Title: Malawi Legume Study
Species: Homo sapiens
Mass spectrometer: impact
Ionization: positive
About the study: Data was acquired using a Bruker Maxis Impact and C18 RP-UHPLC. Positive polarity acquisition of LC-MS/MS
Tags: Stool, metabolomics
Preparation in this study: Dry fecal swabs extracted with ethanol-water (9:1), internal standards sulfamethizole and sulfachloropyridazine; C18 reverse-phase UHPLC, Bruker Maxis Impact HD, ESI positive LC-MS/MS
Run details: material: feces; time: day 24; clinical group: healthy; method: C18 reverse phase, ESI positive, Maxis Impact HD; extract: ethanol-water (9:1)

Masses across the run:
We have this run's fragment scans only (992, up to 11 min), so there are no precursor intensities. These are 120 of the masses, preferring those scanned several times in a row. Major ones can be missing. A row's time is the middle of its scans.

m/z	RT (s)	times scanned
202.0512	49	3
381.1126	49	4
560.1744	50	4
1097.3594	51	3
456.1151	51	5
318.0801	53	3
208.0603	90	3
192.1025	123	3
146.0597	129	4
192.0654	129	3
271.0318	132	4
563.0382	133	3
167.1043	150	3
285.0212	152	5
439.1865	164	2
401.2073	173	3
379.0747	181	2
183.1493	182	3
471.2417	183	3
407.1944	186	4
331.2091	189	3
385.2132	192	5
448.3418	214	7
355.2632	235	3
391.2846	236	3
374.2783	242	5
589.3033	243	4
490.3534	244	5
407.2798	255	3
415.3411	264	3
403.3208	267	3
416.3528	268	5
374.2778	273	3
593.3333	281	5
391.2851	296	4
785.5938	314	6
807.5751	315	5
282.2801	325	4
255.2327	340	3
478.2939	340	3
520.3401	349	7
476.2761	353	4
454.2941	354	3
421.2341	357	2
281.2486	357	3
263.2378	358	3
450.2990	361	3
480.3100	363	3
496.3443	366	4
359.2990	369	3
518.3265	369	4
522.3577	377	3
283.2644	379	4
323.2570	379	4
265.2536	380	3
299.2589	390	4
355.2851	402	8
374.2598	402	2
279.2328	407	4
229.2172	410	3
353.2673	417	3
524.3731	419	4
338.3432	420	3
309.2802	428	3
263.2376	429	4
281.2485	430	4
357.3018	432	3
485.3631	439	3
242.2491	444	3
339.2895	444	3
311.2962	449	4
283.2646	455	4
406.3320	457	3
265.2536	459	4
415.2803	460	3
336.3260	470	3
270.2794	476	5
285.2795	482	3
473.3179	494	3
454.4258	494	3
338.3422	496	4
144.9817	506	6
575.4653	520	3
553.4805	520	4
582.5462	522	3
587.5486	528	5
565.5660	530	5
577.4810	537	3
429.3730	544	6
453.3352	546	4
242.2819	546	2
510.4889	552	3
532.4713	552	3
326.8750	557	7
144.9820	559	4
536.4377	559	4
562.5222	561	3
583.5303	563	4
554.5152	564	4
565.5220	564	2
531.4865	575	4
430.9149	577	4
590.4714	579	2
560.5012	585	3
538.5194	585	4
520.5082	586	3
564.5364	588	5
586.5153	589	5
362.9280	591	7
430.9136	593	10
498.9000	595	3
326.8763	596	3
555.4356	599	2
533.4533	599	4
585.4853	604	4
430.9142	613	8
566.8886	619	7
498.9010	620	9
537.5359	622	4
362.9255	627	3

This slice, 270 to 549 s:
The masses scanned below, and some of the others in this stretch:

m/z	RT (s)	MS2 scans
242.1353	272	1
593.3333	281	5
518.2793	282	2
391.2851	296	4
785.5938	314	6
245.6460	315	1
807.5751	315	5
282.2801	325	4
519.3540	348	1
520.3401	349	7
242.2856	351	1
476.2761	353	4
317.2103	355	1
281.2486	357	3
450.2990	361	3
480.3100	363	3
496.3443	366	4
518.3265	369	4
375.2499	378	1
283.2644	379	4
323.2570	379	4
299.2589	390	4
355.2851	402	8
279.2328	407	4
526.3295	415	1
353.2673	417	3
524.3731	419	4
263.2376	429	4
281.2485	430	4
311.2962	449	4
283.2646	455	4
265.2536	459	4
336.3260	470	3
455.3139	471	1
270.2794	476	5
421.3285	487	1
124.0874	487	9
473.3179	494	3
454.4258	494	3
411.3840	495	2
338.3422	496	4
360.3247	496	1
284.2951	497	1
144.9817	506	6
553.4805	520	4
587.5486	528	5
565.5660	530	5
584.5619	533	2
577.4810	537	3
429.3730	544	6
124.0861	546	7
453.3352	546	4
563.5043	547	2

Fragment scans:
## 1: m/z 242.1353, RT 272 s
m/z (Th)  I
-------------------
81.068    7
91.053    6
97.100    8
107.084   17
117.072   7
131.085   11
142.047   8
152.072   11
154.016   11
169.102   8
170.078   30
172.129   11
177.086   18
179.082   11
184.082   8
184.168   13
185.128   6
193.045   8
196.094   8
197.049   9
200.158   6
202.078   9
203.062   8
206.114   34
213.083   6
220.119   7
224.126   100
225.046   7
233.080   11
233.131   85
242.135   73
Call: Precursor loses 2 H2O to 206.114. Low-mass fragments fit 97.100 C7H13+. No confident formula. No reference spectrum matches.

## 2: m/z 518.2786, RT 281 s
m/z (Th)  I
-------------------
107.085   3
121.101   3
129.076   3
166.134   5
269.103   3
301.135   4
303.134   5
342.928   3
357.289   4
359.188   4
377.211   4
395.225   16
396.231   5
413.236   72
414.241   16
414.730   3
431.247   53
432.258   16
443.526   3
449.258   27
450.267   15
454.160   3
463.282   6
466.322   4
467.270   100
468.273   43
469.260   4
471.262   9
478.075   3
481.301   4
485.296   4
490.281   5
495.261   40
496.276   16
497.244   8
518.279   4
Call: Ranked ion formulas (unconfirmed): C28H40NO8+, score 0.12. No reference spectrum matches.

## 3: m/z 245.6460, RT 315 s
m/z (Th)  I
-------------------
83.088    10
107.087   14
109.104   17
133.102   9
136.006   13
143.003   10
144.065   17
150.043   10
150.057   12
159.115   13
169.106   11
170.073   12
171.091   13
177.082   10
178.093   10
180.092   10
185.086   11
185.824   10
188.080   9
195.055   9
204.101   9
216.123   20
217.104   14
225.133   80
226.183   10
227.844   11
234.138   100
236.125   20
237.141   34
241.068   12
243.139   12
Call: No confident formula. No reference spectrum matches.

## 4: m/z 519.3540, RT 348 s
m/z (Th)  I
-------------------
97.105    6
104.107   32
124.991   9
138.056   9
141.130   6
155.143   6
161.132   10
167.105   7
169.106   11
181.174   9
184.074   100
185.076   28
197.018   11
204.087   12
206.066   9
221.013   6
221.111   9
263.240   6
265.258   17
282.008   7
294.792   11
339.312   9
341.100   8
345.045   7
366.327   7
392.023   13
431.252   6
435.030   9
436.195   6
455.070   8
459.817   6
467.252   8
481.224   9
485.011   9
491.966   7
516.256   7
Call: Low-mass fragments fit 138.056 C7H8NO2+, 104.107 C5H14NO+. No confident formula. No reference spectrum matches.

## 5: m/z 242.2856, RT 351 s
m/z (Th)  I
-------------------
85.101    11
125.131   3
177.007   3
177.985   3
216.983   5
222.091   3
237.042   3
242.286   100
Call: The ion is C16H36N+.

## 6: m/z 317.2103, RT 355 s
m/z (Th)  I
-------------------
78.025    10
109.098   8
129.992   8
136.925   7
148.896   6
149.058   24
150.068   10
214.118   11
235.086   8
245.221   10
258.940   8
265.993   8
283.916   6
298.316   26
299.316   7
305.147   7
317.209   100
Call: Best ion formula, uncertain: C20H29O3+. This scan alone may not settle the call.

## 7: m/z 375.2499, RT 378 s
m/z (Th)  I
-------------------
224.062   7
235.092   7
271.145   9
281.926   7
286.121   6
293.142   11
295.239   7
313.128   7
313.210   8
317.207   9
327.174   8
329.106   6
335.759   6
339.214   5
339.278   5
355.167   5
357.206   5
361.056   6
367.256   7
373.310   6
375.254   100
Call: The ion is C21H36NaO4+. Another ion of the same compound would help confirm this.

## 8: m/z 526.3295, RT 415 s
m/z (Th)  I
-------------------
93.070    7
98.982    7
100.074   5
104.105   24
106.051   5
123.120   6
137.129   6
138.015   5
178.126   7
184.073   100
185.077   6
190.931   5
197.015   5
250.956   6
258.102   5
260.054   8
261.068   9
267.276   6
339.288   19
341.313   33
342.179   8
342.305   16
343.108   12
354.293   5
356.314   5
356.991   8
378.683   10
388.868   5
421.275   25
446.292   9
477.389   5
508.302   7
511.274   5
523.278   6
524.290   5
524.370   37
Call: Best ion formula, uncertain: C28H49NO6P+.
Peak assignments:
93.070 = C7H9+
106.051 = C3H8NO3+
184.073 = C5H15NO4P+
339.288 = C21H39O3+
356.314 = C21H42NO3+

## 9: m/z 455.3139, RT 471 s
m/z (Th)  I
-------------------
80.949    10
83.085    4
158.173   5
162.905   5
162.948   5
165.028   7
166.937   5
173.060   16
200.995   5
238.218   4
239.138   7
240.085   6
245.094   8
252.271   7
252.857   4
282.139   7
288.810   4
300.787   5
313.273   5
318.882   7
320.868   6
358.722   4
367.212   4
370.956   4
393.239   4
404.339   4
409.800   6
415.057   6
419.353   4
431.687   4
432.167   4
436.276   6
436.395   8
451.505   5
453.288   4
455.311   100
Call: Best ion formula, uncertain: C27H44NaO4+. Another ion of the same compound would help confirm this.

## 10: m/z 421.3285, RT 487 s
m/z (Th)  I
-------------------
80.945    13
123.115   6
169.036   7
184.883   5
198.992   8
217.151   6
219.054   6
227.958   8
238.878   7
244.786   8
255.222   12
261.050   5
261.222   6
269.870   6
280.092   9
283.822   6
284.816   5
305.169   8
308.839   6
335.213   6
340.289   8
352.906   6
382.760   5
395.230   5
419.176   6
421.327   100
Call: Best ion formula, uncertain: C26H45O4+. This scan alone may not settle the call.

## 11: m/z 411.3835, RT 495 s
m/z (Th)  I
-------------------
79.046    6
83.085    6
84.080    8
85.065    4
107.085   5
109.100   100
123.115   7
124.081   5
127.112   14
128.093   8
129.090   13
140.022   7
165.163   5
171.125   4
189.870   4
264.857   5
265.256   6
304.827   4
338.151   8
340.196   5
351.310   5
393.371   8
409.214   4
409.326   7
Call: Best ion formula, uncertain: C26H51O3+.
Peak assignments:
83.085 = C6H11+
85.065 = C5H9O+
107.085 = C8H11+
109.100 = C8H13+
127.112 = C8H15O+
129.090 = C7H13O2+
165.163 = C12H21+
393.371 = C26H49O2+ loss of H2O
Structure candidates for C26H50O3 [M+H]+, most likely first:
4-(oxolan-2-yl)butan-2-yl octadecanoate, CCCCCCCCCCCCCCCCCC(=O)OC(C)CCC1CCCO1: 0.08
6-(oxiran-2-yl)hexyl octadecanoate, CCCCCCCCCCCCCCCCCC(=O)OCCCCCCC1CO1: 0.08
octyl (Z,12R)-12-hydroxyoctadec-9-enoate, CCCCCCCCOC(=O)CCCCCCCC=CCC(O)CCCCCC: 0.04
other: 0.80

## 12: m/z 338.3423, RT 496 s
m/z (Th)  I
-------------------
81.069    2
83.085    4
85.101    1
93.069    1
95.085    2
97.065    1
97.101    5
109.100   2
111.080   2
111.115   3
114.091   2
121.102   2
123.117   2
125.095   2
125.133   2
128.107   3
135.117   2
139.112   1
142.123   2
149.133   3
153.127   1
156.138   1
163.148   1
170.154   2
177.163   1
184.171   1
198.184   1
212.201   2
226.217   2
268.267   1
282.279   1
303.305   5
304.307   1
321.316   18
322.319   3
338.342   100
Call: [M+H]+ of FA 22:1 amide, C22H43NO; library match, given at the level the spectrum supports.
Peak assignments:
81.069 = C6H9+
83.085 = C6H11+
85.101 = C6H13+
93.069 = C7H9+
95.085 = C7H11+
97.065 = C6H9O+
97.101 = C7H13+
111.080 = C7H11O+
114.091 = C6H12NO+
121.102 = C9H13+
123.117 = C9H15+
125.095 = C8H13O+
125.133 = C9H17+
128.107 = C7H14NO+
135.117 = C10H15+
139.112 = C9H15O+
142.123 = C8H16NO+
149.133 = C11H17+
153.127 = C10H17O+
156.138 = C9H18NO+
163.148 = C12H19+
170.154 = C10H20NO+
177.163 = C13H21+
198.184 = C12H24NO+
212.201 = C13H26NO+
226.217 = C14H28NO+
282.279 = C18H36NO+ loss of C4H8
303.305 = C22H39+ loss of H2O + NH3
321.316 = C22H41O+ loss of NH3
338.342 = C22H44NO+ (precursor)

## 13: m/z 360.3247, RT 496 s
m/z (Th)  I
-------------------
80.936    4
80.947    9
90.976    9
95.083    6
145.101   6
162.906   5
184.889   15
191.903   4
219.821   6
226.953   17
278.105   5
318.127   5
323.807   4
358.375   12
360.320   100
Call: Elutes with scan 12, and together they fit one molecule, C22H43NO, as [M+H]+ there and [M+Na]+ here. That would make the ion C22H43NNaO+.

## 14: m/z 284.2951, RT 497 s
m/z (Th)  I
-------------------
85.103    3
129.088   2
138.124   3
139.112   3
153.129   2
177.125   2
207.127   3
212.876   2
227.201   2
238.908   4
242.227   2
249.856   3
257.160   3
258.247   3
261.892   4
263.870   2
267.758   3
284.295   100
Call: Best ion formula, uncertain: C18H38NO+.

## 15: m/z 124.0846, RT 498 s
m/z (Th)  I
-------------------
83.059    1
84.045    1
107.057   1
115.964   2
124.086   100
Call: Best ion formula, uncertain: C4H11N3Na+. This scan alone may not settle the call.

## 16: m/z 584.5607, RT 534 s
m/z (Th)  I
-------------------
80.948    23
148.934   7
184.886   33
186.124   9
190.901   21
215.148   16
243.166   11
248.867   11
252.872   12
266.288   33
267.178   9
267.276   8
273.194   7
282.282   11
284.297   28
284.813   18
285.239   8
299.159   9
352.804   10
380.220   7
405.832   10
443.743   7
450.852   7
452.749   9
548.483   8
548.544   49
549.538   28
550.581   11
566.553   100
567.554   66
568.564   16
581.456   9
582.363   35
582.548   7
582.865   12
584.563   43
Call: C36H74NO4+; most likely C36H73NO4 as [M+H]+. No structure assigned.

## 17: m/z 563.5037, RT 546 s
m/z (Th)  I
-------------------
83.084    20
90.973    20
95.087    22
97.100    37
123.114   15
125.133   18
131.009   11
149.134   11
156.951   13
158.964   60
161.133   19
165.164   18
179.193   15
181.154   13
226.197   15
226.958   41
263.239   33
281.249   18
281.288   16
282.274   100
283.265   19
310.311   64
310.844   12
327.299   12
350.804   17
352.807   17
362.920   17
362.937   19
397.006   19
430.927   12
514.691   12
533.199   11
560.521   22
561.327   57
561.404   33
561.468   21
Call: The ion is C36H67O4+. This scan alone may not settle the call. Much of the strong signal is not assigned to this ion.

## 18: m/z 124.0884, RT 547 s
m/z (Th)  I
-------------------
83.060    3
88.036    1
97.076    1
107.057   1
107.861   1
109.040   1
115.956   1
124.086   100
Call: The ion is C6H10N3+. This scan alone may not settle the call.

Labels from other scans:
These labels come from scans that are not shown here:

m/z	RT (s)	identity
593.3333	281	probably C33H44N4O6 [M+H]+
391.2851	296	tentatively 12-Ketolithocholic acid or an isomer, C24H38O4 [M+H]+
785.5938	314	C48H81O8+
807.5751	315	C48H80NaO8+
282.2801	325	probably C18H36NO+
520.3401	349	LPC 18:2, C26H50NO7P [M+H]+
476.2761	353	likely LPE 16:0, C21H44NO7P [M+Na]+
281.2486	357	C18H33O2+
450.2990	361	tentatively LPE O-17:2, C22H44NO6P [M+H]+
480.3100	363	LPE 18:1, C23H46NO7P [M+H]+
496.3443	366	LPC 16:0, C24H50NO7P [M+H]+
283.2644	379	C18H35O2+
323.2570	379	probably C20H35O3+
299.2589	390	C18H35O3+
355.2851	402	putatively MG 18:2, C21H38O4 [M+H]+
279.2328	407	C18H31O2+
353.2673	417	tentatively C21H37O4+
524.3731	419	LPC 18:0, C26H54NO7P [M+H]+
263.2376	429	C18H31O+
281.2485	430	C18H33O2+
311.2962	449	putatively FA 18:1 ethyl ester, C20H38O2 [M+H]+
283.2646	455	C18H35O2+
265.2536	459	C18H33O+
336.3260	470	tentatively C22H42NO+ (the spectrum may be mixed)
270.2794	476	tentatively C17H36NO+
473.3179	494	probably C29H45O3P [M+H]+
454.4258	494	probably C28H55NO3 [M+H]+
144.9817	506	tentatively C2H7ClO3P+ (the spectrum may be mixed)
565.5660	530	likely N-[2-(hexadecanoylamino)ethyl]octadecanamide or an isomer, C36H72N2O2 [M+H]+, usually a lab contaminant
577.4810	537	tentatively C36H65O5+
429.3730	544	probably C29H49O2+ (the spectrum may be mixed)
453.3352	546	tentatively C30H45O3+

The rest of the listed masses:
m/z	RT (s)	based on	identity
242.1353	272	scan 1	not assigned
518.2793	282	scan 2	not assigned
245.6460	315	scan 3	not assigned
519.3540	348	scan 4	not assigned
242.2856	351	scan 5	probably C16H36N+
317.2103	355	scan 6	tentatively C20H29O3+
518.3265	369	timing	probably [M+Na]+ of the molecule that gives 496.3443 (LPC 16:0)
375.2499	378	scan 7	probably C21H36NaO4+
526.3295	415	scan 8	tentatively C28H49NO6P+
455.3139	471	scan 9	tentatively C27H44NaO4+
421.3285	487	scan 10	tentatively C26H45O4+
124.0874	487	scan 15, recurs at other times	tentatively C4H11N3Na+ (perhaps background, or a peak's tail)
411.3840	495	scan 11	tentatively C26H51O3+
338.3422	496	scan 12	putatively FA 22:1 amide, C22H43NO [M+H]+, usually a lab contaminant
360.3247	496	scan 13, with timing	probably [M+Na]+ of the molecule that gives 338.3422 (putatively FA 22:1 amide), usually a lab contaminant
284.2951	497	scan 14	tentatively C18H38NO+
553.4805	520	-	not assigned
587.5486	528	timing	probably [M+Na]+ of the molecule that gives 565.5660 (likely N-[2-(hexadecanoylamino)ethyl]octadecanamide or an isomer), usually a lab contaminant
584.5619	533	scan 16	probably C36H73NO4 [M+H]+
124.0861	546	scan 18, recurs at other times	probably C6H10N3+ (perhaps background, or a peak's tail)
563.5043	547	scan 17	probably C36H67O4+ (the spectrum may be mixed)

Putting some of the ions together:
- At 366 s, 2 masses probably come from one molecule, LPC 16:0 (C24H50NO7P): 496.3443 [M+H]+ and 518.3265 [M+Na]+.
- At 496 s, 2 masses probably come from one molecule, putatively FA 22:1 amide (C22H43NO), usually a lab contaminant: 338.3422 [M+H]+ and 360.3247 [M+Na]+.
- At 530 s, 2 masses probably come from one molecule, likely N-[2-(hexadecanoylamino)ethyl]octadecanamide or an isomer (C36H72N2O2), usually a lab contaminant: 565.5660 [M+H]+ and 587.5486 [M+Na]+.